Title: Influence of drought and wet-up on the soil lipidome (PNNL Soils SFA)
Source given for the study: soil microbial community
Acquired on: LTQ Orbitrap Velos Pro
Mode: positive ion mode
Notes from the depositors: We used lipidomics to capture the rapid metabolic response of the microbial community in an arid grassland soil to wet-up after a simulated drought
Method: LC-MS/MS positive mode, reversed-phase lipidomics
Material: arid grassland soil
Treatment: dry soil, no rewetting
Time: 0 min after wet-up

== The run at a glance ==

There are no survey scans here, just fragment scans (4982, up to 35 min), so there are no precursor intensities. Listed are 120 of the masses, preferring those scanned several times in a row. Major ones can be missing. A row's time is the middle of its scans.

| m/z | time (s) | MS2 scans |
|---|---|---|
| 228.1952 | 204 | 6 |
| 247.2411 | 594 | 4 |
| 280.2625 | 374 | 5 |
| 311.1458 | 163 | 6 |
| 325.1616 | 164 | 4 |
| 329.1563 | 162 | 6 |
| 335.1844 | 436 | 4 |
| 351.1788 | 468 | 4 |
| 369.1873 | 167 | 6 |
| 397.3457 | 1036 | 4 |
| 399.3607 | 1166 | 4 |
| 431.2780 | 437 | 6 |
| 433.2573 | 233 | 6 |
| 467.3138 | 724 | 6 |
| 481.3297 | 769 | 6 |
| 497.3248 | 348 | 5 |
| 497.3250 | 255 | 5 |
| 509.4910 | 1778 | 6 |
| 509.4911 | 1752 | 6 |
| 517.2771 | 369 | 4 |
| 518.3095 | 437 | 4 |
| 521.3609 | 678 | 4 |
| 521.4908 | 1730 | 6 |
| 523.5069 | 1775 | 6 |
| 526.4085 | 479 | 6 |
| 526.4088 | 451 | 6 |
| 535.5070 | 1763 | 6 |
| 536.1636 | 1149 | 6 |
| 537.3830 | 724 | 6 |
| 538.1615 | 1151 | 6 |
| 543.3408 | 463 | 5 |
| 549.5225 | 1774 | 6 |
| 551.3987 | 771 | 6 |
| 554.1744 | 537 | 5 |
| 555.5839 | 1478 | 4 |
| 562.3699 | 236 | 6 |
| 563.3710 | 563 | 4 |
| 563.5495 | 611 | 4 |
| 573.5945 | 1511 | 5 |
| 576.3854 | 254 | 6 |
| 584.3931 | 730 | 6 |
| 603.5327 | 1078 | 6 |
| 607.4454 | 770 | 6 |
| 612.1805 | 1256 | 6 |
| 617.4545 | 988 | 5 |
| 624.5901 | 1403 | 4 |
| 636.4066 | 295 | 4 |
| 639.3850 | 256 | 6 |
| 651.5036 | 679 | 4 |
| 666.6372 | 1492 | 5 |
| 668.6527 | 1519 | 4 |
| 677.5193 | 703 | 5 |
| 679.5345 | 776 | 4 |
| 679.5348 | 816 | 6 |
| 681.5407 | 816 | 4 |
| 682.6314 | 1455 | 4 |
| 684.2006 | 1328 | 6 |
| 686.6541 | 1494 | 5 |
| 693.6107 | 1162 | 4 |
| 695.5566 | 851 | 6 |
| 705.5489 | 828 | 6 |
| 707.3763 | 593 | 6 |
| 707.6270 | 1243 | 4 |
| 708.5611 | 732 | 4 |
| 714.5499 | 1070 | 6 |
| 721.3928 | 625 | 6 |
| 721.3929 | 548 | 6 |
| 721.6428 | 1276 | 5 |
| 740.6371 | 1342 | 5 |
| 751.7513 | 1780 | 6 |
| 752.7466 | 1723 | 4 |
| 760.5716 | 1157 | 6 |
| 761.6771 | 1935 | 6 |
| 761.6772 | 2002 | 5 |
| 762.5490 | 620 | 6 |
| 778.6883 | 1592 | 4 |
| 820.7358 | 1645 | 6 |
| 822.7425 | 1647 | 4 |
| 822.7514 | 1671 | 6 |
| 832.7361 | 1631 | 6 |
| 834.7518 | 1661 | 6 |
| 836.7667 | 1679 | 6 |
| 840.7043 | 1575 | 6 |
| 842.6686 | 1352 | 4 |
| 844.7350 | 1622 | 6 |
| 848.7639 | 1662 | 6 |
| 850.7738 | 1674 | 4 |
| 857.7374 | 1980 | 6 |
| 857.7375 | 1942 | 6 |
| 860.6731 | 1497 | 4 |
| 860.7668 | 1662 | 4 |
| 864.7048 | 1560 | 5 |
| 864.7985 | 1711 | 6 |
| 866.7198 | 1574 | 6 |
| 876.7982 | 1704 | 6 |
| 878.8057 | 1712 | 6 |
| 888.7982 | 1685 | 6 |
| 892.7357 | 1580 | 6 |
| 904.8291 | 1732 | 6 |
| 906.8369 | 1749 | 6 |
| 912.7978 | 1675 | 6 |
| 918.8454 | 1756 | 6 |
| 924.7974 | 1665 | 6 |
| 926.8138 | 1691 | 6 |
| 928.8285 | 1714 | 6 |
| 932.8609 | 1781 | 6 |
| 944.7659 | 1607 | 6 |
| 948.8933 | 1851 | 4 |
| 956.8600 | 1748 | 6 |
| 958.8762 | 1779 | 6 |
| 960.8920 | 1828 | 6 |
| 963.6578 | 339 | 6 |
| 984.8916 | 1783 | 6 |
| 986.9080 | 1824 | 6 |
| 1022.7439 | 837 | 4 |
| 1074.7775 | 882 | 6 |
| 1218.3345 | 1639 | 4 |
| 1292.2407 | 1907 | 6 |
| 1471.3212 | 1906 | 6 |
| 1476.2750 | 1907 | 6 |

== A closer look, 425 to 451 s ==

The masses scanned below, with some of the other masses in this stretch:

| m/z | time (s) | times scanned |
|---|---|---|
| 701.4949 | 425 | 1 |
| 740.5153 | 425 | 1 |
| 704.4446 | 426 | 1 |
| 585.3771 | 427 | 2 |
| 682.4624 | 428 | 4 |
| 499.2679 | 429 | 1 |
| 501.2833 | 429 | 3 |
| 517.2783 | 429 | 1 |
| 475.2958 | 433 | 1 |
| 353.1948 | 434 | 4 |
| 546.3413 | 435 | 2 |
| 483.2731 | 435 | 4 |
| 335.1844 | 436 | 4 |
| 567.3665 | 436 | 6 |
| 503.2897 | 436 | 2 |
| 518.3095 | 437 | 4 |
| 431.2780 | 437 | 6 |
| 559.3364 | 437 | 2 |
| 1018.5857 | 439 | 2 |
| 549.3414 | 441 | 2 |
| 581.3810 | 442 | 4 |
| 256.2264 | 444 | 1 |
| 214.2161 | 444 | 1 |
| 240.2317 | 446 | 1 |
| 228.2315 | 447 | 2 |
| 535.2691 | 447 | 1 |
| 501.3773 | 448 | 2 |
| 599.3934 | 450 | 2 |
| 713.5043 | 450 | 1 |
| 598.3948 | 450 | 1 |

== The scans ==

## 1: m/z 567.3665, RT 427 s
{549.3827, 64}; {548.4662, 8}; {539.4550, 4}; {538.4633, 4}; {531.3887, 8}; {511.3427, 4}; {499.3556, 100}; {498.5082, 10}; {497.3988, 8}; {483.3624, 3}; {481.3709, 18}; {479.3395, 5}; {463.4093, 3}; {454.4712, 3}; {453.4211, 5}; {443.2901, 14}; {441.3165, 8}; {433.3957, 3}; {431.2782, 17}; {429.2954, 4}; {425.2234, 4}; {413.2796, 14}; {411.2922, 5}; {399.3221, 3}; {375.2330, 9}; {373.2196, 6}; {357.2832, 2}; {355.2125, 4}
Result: Ion formula C35H51O6+; adduct and structure open. A better scan would help confirm this.

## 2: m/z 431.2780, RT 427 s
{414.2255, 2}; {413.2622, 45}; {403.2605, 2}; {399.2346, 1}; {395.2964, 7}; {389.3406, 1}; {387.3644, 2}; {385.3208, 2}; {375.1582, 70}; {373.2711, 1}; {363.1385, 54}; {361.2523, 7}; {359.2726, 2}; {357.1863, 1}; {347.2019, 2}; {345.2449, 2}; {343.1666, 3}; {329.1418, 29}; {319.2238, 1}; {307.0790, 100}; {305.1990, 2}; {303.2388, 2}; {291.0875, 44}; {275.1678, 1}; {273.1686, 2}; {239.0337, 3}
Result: Ion formula C26H39O5+; adduct and structure open. A better scan would help confirm this. Some main peaks are unassigned, so the spectrum may be mixed.

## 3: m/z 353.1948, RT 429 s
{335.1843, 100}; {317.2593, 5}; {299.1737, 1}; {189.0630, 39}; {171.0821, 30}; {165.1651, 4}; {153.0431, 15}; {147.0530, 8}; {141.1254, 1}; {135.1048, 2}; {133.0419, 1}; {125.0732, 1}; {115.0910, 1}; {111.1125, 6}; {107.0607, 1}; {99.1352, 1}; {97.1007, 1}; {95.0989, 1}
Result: Ion C19H29O6+, likely [M+H]+ of C19H28O6; structure open. A better scan would help confirm this.
Assigned peaks:
335.1843 C19H27O5+ (H2O lost)

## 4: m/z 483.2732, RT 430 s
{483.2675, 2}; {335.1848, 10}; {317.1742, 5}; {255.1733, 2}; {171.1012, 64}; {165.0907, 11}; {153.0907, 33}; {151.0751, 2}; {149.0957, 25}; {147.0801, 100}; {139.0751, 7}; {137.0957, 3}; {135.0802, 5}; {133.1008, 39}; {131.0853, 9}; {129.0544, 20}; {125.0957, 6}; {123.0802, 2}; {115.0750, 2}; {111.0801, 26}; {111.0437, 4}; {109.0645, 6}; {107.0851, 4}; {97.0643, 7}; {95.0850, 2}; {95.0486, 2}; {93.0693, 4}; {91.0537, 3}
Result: Ion formula probably C29H39O6+.
Possible structures for C29H38O6 [M+H]+ (probability):
C=CCC1OC(c2ccc(CCC)cc2)OC2C(C(O)CO)OC(c3ccc(CCC)cc3)OC12 0.11
none of these 0.89
Assigned peaks:
93.0693 C7H9+
97.0643 C6H9O+
107.0851 C8H11+
109.0645 C7H9O+
111.0801 C7H11O+
125.0957 C8H13O+
129.0544 C6H9O3+
131.0853 C10H11+
133.1008 C10H13+
135.0802 C9H11O+
139.0751 C8H11O2+
147.0801 C10H11O+
149.0957 C10H13O+
153.0907 C9H13O2+
165.0907 C10H13O2+
171.1012 C9H15O3+
317.1742 C19H25O4+ (C10H14O2 lost)
335.1848 C19H27O5+ (C10H12O lost)
483.2675 precursor

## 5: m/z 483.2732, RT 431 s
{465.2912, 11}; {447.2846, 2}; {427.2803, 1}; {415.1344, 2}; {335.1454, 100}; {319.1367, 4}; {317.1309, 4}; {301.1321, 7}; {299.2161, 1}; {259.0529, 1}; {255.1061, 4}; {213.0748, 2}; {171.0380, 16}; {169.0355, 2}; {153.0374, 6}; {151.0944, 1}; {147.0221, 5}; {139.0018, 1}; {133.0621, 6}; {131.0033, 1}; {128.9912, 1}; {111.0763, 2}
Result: Ion formula probably C29H39O6+. This ion alone may not settle the call. Some main peaks are unassigned, so the spectrum may be mixed.

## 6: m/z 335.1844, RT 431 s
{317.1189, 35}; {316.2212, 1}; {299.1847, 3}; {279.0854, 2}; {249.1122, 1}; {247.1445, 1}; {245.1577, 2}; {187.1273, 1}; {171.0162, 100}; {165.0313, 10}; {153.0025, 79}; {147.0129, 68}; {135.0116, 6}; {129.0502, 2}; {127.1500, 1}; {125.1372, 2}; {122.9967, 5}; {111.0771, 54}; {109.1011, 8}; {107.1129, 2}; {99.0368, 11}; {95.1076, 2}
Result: Ion formula C19H27O5+; adduct and structure open. This ion alone may not settle the call. Some main peaks are unassigned, so the spectrum may be mixed.

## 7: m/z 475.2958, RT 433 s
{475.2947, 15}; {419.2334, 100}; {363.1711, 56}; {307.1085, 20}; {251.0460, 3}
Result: Ion C28H44O4P+, likely [M+H]+ of C28H43O4P; structure open.
Possible structures for C28H43O4P [M+H]+ (probability):
bis(2,4-ditert-butylphenyl) hydrogen phosphate, CC(C)(C)c1ccc(OP(=O)(O)Oc2ccc(C(C)(C)C)cc2C(C)(C)C)c(C(C)(C)C)c1 0.42
bis(3,5-ditert-butyl-4-hydroxyphenyl)phosphinic acid, CC(C)(C)c1cc(P(=O)(O)c2cc(C(C)(C)C)c(O)c(C(C)(C)C)c2)cc(C(C)(C)C)c1O 0.05
CC(C)(C)c1cc(-c2cc(C(C)(C)C)cc(C(C)(C)C)c2OP(O)O)c(O)c(C(C)(C)C)c1 0.04
bis(3,5-ditert-butylphenyl) hydrogen phosphate, CC(C)(C)c1cc(OP(=O)(O)Oc2cc(C(C)(C)C)cc(C(C)(C)C)c2)cc(C(C)(C)C)c1 0.03
CC(C)(C)c1cc(OPOc2cc(C(C)(C)C)c(O)c(C(C)(C)C)c2)cc(C(C)(C)C)c1O (in silico) 0.03
none of these 0.43
Assigned peaks:
307.1085 C16H20O4P+ (C12H24 lost)
363.1711 C20H28O4P+ (C8H16 lost)
419.2334 C24H36O4P+ (C4H8 lost)
475.2947 precursor

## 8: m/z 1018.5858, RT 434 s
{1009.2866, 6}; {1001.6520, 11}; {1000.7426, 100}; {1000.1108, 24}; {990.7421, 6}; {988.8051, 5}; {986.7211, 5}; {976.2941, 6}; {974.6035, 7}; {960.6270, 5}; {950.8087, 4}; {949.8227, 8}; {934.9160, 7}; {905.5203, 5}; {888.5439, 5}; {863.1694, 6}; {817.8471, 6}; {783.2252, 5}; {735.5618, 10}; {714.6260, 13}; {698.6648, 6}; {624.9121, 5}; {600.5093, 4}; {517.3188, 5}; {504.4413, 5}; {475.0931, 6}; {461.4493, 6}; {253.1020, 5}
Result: Ion formula probably C58H84NO14+. This ion alone may not settle the call.

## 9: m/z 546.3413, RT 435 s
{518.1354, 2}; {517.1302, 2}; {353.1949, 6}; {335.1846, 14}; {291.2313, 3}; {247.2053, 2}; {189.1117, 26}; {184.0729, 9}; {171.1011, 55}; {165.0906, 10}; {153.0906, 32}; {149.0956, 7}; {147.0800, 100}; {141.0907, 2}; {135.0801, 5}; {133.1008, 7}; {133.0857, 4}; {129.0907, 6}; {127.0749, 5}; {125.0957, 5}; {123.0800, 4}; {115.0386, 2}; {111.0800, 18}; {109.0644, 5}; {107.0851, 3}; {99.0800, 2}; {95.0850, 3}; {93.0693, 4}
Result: Ion formula probably C31H48NO7+.
Assigned peaks:
109.0644 C7H9O+
111.0800 C7H11O+
125.0957 C8H13O+
127.0749 C7H11O2+
129.0907 C7H13O2+
133.1008 C10H13+
135.0801 C9H11O+
147.0800 C10H11O+
149.0956 C10H13O+
153.0906 C9H13O2+
165.0906 C10H13O2+
171.1011 C9H15O3+
189.1117 C9H17O4+
335.1846 C19H27O5+
353.1949 C19H29O6+ (C12H19NO lost)

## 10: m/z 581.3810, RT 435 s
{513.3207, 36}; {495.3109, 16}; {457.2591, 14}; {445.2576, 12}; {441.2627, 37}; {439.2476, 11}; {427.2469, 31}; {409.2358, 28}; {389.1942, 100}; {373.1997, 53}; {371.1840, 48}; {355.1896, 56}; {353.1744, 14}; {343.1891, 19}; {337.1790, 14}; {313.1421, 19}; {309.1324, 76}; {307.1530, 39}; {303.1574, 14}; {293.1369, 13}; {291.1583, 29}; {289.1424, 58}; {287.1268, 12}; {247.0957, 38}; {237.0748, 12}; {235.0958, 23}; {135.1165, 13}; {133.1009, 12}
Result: Ion formula probably C36H53O6+.
Assigned peaks:
133.1009 C10H13+
135.1165 C10H15+
235.0958 C13H15O4+
237.0748 C12H13O5+
247.0957 C14H15O4+
287.1268 C17H19O4+
289.1424 C17H21O4+
291.1583 C17H23O4+
293.1369 C16H21O5+
303.1574 C18H23O4+
307.1530 C17H23O5+
309.1324 C16H21O6+
313.1421 C19H21O4+
337.1790 C22H25O3+
343.1891 C21H27O4+
353.1744 C22H25O4+
355.1896 C22H27O4+
371.1840 C22H27O5+
373.1997 C22H29O5+
389.1942 C22H29O6+ (C14H24 lost)
409.2358 C26H33O4+ (C10H20O2 lost)
427.2469 C26H35O5+ (C10H18O lost)
439.2476 C27H35O5+ (C9H18O lost)
441.2627 C27H37O5+ (C9H16O lost)
445.2576 C26H37O6+ (C10H16 lost)
495.3109 C31H43O5+ (C5H10O lost)
513.3207 C31H45O6+ (C5H8 lost)

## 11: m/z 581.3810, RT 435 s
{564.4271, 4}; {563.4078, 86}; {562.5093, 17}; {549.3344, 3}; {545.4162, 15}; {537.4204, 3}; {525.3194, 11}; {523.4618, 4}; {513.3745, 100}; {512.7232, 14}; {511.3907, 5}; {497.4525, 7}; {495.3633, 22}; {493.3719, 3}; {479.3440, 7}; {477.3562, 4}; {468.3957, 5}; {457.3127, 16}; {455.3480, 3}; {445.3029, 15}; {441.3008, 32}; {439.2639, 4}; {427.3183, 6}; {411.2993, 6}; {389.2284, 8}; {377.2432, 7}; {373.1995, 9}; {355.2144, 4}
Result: Ion formula probably C36H53O6+. A better scan would help confirm this.

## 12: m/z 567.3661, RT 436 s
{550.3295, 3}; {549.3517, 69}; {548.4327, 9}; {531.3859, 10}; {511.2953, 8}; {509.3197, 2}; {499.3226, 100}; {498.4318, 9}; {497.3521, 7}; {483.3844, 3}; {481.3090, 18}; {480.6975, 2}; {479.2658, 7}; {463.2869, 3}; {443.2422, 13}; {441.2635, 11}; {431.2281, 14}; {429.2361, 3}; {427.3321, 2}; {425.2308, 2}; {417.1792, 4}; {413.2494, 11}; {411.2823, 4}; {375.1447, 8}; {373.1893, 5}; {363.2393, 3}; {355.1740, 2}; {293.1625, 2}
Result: Ion formula C35H51O6+; adduct and structure open. A better scan would help confirm this.

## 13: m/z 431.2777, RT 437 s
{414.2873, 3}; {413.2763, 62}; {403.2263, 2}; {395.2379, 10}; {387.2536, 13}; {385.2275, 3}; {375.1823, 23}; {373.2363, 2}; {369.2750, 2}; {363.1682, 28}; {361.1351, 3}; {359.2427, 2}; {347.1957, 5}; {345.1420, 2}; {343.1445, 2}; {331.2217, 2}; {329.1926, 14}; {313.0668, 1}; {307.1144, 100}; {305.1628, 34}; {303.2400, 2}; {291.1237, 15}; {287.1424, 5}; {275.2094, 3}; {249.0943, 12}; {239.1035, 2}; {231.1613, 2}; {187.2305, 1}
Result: Ion formula C26H39O5+; adduct and structure open. A better scan would help confirm this. Some main peaks are unassigned, so the spectrum may be mixed.

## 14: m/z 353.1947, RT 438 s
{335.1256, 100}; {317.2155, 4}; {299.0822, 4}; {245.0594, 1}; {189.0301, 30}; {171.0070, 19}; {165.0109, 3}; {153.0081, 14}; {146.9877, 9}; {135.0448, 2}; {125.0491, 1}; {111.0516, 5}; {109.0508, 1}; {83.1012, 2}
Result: Ion formula C19H29O6+; adduct and structure open. A better scan would help confirm this. Some main peaks are unassigned, so the spectrum may be mixed.

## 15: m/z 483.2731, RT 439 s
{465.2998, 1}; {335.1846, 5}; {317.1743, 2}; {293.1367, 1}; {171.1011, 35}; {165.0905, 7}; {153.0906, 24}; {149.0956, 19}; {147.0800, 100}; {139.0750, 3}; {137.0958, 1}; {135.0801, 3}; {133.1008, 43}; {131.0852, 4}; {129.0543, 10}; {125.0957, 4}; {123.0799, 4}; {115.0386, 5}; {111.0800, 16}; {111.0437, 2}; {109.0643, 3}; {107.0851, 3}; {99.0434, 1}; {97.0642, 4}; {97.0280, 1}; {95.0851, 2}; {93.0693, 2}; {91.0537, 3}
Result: Ion formula probably C29H39O6+.
Possible structures for C29H38O6 [M+H]+ (probability):
C=CCC1OC(c2ccc(CCC)cc2)OC2C(C(O)CO)OC(c3ccc(CCC)cc3)OC12 0.11
none of these 0.89
Assigned peaks:
111.0800 C7H11O+
115.0386 C5H7O3+
129.0543 C6H9O3+
131.0852 C10H11+
133.1008 C10H13+
147.0800 C10H11O+
149.0956 C10H13O+
153.0906 C9H13O2+
165.0905 C10H13O2+
171.1011 C9H15O3+
335.1846 C19H27O5+ (C10H12O lost)

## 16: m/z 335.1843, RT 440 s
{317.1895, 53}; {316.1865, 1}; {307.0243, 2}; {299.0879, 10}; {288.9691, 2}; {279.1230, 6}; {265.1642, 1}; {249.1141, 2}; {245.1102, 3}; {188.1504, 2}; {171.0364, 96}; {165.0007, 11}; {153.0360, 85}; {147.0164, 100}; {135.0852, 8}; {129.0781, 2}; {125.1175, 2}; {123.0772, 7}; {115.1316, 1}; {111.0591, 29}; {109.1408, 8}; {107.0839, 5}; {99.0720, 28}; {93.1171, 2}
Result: Ion formula probably C19H27O5+. This ion alone may not settle the call. Some main peaks are unassigned, so the spectrum may be mixed.

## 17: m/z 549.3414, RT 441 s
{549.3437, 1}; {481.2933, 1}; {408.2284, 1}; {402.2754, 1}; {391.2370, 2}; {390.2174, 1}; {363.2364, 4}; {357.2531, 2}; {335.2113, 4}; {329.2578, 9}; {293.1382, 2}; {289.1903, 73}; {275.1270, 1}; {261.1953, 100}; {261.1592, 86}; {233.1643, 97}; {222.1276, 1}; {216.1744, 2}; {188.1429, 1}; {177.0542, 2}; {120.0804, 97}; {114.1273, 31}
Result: Ion C32H45N4O4+, likely [M+H]+ of C32H44N4O4; structure open. Likely class: Carboxylic acids and derivatives.
Assigned peaks:
114.1273 C7H16N+
120.0804 C8H10N+
233.1643 C14H21N2O+
261.1592 C15H21N2O2+
261.1953 C16H25N2O+
289.1903 C17H25N2O2+
329.2578 C21H33N2O+
335.2113 C22H27N2O+
363.2364 C19H31N4O3+ (C13H14O lost)
549.3437 precursor

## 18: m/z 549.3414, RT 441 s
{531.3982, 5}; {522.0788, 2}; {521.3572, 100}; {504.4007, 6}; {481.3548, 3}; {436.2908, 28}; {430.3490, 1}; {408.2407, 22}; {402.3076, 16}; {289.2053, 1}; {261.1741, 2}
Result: Ion formula C32H45N4O4+; adduct and structure open. A better scan would help confirm this. Some main peaks are unassigned, so the spectrum may be mixed.

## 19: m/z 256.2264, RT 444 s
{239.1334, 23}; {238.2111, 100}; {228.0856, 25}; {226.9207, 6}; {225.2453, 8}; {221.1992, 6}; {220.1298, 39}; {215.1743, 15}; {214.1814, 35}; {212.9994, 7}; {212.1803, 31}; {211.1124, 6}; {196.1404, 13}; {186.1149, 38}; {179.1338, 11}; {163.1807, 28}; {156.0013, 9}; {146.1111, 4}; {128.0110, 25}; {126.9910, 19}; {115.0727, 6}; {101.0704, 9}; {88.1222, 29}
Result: Ion formula probably C15H30NO2+. Some main peaks are unassigned, so the spectrum may be mixed.

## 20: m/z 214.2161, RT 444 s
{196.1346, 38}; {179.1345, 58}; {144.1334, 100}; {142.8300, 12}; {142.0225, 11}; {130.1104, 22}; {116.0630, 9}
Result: Ion formula probably C13H28NO+. A better scan would help confirm this. Some main peaks are unassigned, so the spectrum may be mixed.

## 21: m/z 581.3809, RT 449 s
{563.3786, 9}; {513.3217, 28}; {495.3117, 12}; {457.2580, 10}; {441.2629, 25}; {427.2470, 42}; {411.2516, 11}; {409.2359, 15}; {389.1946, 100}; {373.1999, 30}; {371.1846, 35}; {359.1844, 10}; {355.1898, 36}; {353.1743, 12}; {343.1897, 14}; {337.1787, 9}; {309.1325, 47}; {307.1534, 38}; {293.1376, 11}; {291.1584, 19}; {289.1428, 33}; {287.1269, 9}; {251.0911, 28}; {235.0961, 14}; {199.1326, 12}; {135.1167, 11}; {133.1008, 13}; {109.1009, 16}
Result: Ion formula probably C36H53O6+.
Assigned peaks:
109.1009 C8H13+
133.1008 C10H13+
135.1167 C10H15+
199.1326 C11H19O3+
235.0961 C13H15O4+
251.0911 C13H15O5+
287.1269 C17H19O4+
289.1428 C17H21O4+
291.1584 C17H23O4+
293.1376 C16H21O5+
307.1534 C17H23O5+
309.1325 C16H21O6+
337.1787 C22H25O3+
343.1897 C21H27O4+
353.1743 C22H25O4+
355.1898 C22H27O4+
359.1844 C21H27O5+
371.1846 C22H27O5+
373.1999 C22H29O5+
389.1946 C22H29O6+ (C14H24 lost)
409.2359 C26H33O4+ (C10H20O2 lost)
411.2516 C26H35O4+ (C10H18O2 lost)
427.2470 C26H35O5+ (C10H18O lost)
441.2629 C27H37O5+ (C9H16O lost)
457.2580 C27H37O6+ (C9H16 lost)

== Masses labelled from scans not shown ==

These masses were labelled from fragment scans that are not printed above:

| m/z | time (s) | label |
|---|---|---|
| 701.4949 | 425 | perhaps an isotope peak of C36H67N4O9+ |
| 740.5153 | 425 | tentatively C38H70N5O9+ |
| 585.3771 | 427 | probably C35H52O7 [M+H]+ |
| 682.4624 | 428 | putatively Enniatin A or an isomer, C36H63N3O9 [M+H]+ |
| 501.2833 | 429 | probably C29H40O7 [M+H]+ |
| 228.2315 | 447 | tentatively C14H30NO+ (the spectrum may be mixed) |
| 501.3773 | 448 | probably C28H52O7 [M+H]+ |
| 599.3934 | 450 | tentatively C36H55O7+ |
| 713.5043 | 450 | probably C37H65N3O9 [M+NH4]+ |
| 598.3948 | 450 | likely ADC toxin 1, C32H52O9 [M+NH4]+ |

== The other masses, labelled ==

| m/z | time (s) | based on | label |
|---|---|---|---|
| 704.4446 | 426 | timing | probably [M+Na]+ of the molecule that gives 682.4624 (putatively Enniatin A or an isomer) |
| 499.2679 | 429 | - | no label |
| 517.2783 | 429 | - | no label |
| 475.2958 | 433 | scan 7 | probably C28H43O4P [M+H]+ |
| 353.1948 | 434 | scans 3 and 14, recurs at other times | probably C19H28O6 [M+H]+ (perhaps background, or a peak's tail) |
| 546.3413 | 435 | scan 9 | tentatively C31H48NO7+ |
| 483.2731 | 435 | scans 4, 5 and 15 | tentatively C29H39O6+ |
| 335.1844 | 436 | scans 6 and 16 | probably C19H27O5+ (the spectrum may be mixed) |
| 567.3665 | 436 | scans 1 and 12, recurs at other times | probably C35H51O6+ (perhaps background, or a peak's tail) |
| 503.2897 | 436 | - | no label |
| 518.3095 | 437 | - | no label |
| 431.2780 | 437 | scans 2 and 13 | probably C26H39O5+ (the spectrum may be mixed) |
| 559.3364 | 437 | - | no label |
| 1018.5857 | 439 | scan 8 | tentatively C58H84NO14+ |
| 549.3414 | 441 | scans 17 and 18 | probably C32H44N4O4 [M+H]+ |
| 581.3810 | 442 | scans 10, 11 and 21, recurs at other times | tentatively C36H53O6+ (perhaps background, or a peak's tail) |
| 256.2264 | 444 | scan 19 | tentatively C15H30NO2+ (the spectrum may be mixed) |
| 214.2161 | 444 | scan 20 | tentatively C13H28NO+ (the spectrum may be mixed) |
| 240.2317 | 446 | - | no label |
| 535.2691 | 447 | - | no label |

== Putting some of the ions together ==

- At 428 s, 2 masses probably come from one molecule, putatively Enniatin A or an isomer (C36H63N3O9): 682.4624 [M+H]+ and 704.4446 [M+Na]+.